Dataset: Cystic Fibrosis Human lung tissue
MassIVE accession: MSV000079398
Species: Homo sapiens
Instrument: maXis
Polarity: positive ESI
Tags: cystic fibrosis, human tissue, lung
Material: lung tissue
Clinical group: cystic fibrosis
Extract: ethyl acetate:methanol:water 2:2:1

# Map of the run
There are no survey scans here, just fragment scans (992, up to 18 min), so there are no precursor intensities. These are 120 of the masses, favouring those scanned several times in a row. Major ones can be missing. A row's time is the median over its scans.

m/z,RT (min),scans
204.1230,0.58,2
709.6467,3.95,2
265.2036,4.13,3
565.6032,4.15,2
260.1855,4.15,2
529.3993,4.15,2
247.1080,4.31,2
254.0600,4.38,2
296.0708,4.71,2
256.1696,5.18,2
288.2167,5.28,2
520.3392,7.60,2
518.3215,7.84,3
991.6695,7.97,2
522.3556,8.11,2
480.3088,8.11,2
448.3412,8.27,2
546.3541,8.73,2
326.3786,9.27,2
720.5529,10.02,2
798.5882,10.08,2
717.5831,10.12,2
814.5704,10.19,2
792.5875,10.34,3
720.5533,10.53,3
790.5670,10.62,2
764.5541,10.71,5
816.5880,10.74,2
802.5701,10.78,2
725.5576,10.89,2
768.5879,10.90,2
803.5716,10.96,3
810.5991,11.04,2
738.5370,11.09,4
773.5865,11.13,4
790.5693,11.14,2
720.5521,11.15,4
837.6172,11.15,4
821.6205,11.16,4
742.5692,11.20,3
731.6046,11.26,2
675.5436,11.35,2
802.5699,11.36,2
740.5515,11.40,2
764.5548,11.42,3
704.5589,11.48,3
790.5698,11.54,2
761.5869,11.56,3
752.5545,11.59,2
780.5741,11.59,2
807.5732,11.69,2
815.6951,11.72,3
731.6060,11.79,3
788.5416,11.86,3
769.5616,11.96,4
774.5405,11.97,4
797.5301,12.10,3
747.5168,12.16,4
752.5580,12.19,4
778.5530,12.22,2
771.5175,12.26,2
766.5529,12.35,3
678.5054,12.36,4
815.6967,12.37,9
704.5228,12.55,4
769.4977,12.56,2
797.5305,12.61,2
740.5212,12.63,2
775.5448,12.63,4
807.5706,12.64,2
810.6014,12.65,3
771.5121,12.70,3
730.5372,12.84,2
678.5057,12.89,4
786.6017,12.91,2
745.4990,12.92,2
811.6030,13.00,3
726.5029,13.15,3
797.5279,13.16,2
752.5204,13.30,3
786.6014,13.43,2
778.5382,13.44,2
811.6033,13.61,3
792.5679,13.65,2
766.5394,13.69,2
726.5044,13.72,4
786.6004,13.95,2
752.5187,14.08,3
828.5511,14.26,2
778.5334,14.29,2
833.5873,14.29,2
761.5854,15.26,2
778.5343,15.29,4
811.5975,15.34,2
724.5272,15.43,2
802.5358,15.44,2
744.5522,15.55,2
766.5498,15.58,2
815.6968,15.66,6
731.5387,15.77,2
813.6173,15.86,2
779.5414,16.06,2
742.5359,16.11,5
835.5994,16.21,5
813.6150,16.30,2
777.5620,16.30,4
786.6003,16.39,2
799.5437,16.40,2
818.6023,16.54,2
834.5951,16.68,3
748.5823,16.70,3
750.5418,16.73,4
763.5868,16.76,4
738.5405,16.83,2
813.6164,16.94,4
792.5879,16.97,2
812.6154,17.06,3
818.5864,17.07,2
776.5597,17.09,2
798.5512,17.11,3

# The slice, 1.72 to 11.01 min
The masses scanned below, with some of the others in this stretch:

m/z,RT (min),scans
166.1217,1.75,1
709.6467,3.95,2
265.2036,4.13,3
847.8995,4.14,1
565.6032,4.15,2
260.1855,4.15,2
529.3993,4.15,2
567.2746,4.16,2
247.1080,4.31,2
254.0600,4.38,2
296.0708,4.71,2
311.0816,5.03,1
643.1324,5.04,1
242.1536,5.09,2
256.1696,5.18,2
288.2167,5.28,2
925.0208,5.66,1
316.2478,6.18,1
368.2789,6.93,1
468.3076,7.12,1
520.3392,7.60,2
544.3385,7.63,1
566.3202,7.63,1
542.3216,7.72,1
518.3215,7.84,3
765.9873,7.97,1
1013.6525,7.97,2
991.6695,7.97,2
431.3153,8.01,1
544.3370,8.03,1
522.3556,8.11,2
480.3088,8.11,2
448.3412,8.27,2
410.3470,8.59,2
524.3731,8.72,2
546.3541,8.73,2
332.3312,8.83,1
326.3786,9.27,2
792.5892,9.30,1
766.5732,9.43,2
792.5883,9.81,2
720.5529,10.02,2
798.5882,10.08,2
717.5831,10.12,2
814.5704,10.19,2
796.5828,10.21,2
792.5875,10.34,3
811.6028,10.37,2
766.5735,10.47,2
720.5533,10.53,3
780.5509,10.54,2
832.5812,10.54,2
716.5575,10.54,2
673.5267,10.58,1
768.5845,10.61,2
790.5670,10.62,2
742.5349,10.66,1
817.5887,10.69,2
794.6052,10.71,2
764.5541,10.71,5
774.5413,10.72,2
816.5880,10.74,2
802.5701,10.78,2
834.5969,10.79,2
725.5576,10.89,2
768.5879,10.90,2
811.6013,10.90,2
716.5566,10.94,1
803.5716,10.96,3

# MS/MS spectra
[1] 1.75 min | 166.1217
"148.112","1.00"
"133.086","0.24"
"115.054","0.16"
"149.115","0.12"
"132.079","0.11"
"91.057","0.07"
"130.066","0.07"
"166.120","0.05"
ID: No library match. Formula candidates: C10H16NO+, score 0.76. Top candidate: [M+H]+ of C10H15NO. Neutral losses: H2O to 148.112.

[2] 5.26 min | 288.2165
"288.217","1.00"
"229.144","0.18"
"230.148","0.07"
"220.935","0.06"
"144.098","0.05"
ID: The ion is C15H30NO4+. (p = 1.00).
Peak assignments: 229.144 = C12H21O4+; 288.217 = C15H30NO4+ precursor

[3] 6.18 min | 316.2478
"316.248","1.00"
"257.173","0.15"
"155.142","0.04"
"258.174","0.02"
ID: The ion is C17H34NO4+. (p = 0.99).
Peak assignments: 155.142 = C10H19O+; 257.173 = C14H25O4+; 316.248 = C17H34NO4+ precursor

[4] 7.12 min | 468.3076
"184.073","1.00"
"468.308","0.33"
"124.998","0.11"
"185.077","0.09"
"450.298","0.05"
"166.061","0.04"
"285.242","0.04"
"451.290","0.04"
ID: The ion is C22H47NO7P+. (p = 1.00). Likely class: Glycerophospholipids.
Peak assignments: 285.242 = C17H33O3+; 450.298 = C22H45NO6P+; 468.308 = C22H47NO7P+ precursor

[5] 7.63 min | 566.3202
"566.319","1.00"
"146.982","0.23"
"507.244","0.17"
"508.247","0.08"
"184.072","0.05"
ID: C28H50NNaO7P+; most likely C28H50NO7P as [M+Na]+. No structure assigned. (p = 0.95) Likely class: Glycerophospholipids.

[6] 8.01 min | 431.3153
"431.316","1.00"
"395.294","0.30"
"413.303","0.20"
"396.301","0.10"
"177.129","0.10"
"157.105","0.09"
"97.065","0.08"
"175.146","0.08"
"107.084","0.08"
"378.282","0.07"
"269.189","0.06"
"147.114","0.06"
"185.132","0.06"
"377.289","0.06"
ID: The ion is C27H43O4+. (p = 0.99).
Peak assignments: 97.065 = C6H9O+; 185.132 = C14H17+; 269.189 = C19H25O+; 395.294 = C27H39O2+; 396.301 = C27H40O2+•; 413.303 = C27H41O3+; 431.316 = C27H43O4+ precursor

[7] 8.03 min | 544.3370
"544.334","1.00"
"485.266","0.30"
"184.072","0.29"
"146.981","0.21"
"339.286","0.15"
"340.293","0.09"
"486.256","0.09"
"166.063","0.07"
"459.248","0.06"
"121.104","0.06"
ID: The ion is C26H52NNaO7P+. (p = 0.95). Likely class: Glycerophospholipids.
Peak assignments: 339.286 = C19H40NaO3+; 459.248 = C21H41NaO7P+; 485.266 = C23H43NaO7P+; 486.256 = C22H42NNaO7P+; 544.334 = C26H52NNaO7P+ precursor

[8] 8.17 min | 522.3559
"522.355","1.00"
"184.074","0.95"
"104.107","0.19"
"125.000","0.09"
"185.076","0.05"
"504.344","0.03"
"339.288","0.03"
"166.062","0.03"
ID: [M+H]+ of LPC 18:1, C26H52NO7P (rule-based lipid annotation). Double-bond position and branching are not determined.
Peak assignments: 104.107 = C5H14NO+; 522.355 = C26H53NO7P+ precursor

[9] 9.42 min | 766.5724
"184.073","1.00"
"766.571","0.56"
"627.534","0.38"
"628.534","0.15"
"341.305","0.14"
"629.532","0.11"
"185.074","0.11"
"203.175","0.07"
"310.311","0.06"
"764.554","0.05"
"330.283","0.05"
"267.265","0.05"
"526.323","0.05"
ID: Lipid: PC O-36:5 (C44H80NO7P, [M+H]+).
Peak assignments: 310.311 = C20H40NO+; 341.305 = C21H41O3+; 627.534 = C41H71O4+; 766.571 = C44H81NO7P+ precursor

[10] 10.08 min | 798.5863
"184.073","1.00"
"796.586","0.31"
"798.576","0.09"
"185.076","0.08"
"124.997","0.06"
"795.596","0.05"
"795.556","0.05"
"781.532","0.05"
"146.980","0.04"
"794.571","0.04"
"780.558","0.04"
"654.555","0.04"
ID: Best ion formula, uncertain: C45H83NO8P+.

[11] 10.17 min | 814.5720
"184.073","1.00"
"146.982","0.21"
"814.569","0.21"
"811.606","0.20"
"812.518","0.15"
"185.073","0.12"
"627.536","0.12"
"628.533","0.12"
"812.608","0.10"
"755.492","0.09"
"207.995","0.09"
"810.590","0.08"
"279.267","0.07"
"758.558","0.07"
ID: The ion is C46H82NNaO7P+. This ion alone may not settle the call. (p = 0.95).
Peak assignments: 755.492 = C43H73NaO7P+; 814.569 = C46H82NNaO7P+ precursor

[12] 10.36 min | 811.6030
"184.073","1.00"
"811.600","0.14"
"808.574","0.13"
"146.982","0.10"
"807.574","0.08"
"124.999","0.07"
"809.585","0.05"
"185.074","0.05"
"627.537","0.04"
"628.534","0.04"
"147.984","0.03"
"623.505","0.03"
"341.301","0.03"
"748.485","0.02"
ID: Lipid PC 38:4 (C46H84NO8P, [M+H]+); chains and positions are not fixed. What was isolated is the M+1 isotope of that ion. (p = 0.90)

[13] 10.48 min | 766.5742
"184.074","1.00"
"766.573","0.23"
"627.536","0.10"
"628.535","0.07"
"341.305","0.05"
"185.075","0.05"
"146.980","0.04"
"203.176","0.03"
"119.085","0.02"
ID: Best ion formula, uncertain: C44H81NO7P+. (p = 0.87).
Peak assignments: 341.305 = C21H41O3+; 627.536 = C41H71O4+; 766.573 = C44H81NO7P+ precursor

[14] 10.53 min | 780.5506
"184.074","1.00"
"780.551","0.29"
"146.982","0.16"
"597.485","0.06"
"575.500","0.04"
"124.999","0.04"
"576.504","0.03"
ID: Best ion formula, uncertain: C42H80NNaO8P+. (p = 0.62) Likely class: Glycerophospholipids.

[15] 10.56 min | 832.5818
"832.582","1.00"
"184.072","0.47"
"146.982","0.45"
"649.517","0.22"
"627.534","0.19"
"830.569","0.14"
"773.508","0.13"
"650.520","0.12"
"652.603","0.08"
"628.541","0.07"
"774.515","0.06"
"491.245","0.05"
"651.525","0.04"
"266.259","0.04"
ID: Best ion formula, uncertain: C46H84NNaO8P+. (p = 0.61). Likely class: Glycerophospholipids.
Peak assignments: 650.520 = C37H74NNaO4P+; 773.508 = C43H75NaO8P+; 774.515 = C43H76NaO8P+•; 832.582 = C46H84NNaO8P+ precursor

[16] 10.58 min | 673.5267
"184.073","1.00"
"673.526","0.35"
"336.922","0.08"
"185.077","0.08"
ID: C37H74N2O6P+; most likely C37H73N2O6P as [M+H]+. No structure assigned. (p = 0.97)

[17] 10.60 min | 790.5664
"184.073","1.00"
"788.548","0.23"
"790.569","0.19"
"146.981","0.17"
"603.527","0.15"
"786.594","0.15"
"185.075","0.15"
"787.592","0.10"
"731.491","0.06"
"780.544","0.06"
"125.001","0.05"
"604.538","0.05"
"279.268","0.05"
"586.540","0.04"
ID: Best ion formula, uncertain: C44H82NNaO7P+. This ion alone may not settle the call. (p = 0.54)

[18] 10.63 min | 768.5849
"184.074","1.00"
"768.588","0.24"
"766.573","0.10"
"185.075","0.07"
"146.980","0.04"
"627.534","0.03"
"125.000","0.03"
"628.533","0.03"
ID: Tentatively the lipid PC O-36:4 (C44H82NO7P, [M+H]+). A better scan would help confirm this. (p = 0.53)

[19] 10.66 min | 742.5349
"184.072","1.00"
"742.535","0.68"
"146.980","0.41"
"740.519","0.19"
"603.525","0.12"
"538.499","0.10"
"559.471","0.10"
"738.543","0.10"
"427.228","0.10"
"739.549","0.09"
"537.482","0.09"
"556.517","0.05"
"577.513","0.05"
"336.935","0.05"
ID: Best ion formula, uncertain: C39H78NNaO8P+. (p = 0.74) Likely class: Glycerophospholipids. A better scan would help confirm this.

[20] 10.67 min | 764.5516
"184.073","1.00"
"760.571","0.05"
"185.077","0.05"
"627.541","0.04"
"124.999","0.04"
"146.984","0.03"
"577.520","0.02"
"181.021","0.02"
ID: Best ion formula, uncertain: C42H80NNaO7P+. This ion alone may not settle the call. (p = 0.73).
Peak assignments: 627.541 = C36H77NaO4P+

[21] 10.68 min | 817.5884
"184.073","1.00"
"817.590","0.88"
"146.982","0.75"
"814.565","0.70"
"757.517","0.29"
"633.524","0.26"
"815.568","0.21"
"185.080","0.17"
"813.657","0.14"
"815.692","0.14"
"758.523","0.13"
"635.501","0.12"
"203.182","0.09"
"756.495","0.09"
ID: Best ion formula, uncertain: C46H84NNaO7P+. What was isolated is the M+1 isotope of that ion. (p = 0.70)

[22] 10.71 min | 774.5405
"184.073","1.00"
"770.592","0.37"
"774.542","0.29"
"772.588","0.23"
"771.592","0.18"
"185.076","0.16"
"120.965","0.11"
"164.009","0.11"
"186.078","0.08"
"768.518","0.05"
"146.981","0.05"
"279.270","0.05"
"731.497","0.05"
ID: Best ion formula, uncertain: C43H78NNaO7P+. The call may need more than this one scan. (p = 0.63).
Peak assignments: 731.497 = C41H73NaO7P+; 774.542 = C43H78NNaO7P+ precursor

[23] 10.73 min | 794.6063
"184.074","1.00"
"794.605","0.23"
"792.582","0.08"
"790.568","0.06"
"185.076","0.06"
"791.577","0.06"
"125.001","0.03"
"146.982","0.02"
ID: Best ion formula, uncertain: C46H85NO7P+. (p = 0.63) Likely class: Glycerophospholipids.

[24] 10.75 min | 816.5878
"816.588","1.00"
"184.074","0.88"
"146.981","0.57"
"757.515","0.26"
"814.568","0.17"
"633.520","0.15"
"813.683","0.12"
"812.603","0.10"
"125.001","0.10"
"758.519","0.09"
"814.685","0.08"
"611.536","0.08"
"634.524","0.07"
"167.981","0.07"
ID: Best ion formula, uncertain: C46H84NNaO7P+. (p = 0.77). Likely class: Glycerophospholipids.
Peak assignments: 167.981 = C4H4NNaO3P+; 757.515 = C43H75NaO7P+; 816.588 = C46H84NNaO7P+ precursor

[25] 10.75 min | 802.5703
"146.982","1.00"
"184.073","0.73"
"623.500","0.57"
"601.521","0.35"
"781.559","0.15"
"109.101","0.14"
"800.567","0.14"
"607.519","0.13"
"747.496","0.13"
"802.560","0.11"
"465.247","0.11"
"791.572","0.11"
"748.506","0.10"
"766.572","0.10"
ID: Best ion formula, uncertain: C45H82NNaO7P+.
Peak assignments: 109.101 = C8H13+

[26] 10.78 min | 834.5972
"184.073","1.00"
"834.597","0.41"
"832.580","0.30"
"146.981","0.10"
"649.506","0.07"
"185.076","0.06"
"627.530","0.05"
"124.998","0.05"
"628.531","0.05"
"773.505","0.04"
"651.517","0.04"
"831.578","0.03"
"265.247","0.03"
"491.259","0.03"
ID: Lipid PC 40:6 (C48H84NO8P, [M+H]+); chains and positions are not fixed. (p = 0.94).
Peak assignments: 628.531 = C40H70NO4+; 834.597 = C48H85NO8P+ precursor

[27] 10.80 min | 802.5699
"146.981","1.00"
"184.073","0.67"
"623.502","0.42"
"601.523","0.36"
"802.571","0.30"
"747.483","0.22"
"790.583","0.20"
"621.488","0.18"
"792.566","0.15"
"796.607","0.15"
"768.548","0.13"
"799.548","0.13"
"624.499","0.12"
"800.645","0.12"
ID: Best ion formula, uncertain: C45H82NNaO7P+.

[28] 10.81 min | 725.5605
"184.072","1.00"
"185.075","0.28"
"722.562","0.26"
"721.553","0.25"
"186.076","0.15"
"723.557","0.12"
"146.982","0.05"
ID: Likely the lipid SM 36:4;O2 (C41H77N2O6P, [M+H]+).

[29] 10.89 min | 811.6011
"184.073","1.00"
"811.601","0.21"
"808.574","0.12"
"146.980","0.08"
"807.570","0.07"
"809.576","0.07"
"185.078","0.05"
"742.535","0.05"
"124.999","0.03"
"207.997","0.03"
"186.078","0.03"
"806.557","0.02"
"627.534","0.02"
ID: Likely the lipid PC 38:4 (C46H84NO8P, [M+H]+). What was isolated is the M+1 isotope of that ion. (p = 0.76)

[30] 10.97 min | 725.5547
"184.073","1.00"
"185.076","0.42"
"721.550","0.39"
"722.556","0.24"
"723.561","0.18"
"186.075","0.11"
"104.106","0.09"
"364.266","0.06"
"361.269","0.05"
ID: Tentatively the lipid SM 36:4;O2 (C41H77N2O6P, [M+H]+).

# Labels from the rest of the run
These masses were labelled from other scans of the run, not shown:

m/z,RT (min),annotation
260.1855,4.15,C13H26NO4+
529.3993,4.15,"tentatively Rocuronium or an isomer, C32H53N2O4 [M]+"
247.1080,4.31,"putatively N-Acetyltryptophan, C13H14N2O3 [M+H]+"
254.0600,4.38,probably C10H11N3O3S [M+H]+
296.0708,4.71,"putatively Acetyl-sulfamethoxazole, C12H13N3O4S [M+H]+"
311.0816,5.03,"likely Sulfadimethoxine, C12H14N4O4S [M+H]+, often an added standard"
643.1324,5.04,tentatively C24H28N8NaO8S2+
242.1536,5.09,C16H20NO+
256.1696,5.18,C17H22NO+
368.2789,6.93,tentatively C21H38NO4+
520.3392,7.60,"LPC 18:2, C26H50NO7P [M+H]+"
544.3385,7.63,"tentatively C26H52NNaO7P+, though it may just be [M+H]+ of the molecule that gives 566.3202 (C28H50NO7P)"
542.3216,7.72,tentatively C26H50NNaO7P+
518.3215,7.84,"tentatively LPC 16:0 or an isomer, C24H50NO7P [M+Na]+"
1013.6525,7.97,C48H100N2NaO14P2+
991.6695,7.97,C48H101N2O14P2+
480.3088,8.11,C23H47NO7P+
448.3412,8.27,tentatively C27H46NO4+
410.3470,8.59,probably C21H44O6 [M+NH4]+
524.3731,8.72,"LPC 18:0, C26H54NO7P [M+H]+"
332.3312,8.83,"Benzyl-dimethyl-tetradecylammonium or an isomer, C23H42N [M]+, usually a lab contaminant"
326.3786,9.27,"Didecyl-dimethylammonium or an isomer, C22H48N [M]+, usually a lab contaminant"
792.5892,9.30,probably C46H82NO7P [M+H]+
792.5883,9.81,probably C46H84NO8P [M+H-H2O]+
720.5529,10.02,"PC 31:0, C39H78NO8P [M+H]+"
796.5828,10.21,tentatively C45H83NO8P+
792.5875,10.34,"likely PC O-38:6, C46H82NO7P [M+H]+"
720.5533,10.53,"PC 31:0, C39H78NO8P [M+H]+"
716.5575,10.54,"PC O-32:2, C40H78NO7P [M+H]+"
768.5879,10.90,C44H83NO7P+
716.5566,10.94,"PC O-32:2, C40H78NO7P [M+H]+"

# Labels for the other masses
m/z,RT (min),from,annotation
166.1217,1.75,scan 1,unlabelled
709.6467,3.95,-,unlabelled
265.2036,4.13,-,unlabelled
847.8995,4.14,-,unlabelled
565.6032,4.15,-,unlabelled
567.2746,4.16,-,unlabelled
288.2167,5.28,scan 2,C15H30NO4+
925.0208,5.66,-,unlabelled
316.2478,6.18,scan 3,C17H34NO4+
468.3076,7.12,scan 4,C22H47NO7P+
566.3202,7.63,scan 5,probably C28H50NO7P [M+Na]+
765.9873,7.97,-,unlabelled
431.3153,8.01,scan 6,C27H43O4+
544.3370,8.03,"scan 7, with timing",probably [M+Na]+ of the molecule that gives 522.3556 (LPC 18:1)
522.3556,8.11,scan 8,"LPC 18:1, C26H52NO7P [M+H]+"
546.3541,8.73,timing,probably [M+Na]+ of the molecule that gives 524.3731 (LPC 18:0)
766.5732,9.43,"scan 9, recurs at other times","PC O-36:5, C44H80NO7P [M+H]+ (perhaps background, or a peak's tail)"
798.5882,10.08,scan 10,perhaps an isotope peak of C45H83NO8P+
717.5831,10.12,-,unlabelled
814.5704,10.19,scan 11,probably C46H82NNaO7P+
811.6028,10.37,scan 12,perhaps an isotope peak of C46H85NO8P+
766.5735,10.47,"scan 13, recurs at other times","tentatively C44H81NO7P+ (perhaps background, or a peak's tail)"
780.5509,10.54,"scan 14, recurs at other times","tentatively C42H80NNaO8P+ (perhaps background, or a peak's tail)"
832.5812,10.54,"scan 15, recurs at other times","tentatively C46H84NNaO8P+ (perhaps background, or a peak's tail)"
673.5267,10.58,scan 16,probably C37H73N2O6P [M+H]+
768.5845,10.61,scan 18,"tentatively PC O-36:4, C44H82NO7P [M+H]+"
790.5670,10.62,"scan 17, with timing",probably [M+Na]+ of the molecule that gives 768.5845 (tentatively PC O-36:4)
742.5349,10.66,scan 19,tentatively C39H78NNaO8P+
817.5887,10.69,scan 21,perhaps an isotope peak of C46H84NNaO7P+
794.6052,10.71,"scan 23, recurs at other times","tentatively C46H85NO7P+ (perhaps background, or a peak's tail)"
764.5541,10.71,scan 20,tentatively C42H80NNaO7P+
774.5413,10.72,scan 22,tentatively C43H78NNaO7P+
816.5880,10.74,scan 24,tentatively C46H84NNaO7P+
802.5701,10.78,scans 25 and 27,tentatively C45H82NNaO7P+
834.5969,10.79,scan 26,"PC 40:6, C48H84NO8P [M+H]+"
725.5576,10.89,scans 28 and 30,"likely SM 36:4;O2, C41H77N2O6P [M+H]+"
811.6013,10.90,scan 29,perhaps an isotope peak of C46H85NO8P+
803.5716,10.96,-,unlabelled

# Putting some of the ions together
- At 8.11 min, 2 masses probably come from one molecule, LPC 18:1 (C26H52NO7P): 522.3556 [M+H]+ and 544.3370 [M+Na]+.
- At 8.72 min, 2 masses probably come from one molecule, LPC 18:0 (C26H54NO7P): 524.3731 [M+H]+ and 546.3541 [M+Na]+.
- At 10.61 min, 2 masses probably come from one molecule, tentatively PC O-36:4 (C44H82NO7P): 768.5845 [M+H]+ and 790.5670 [M+Na]+.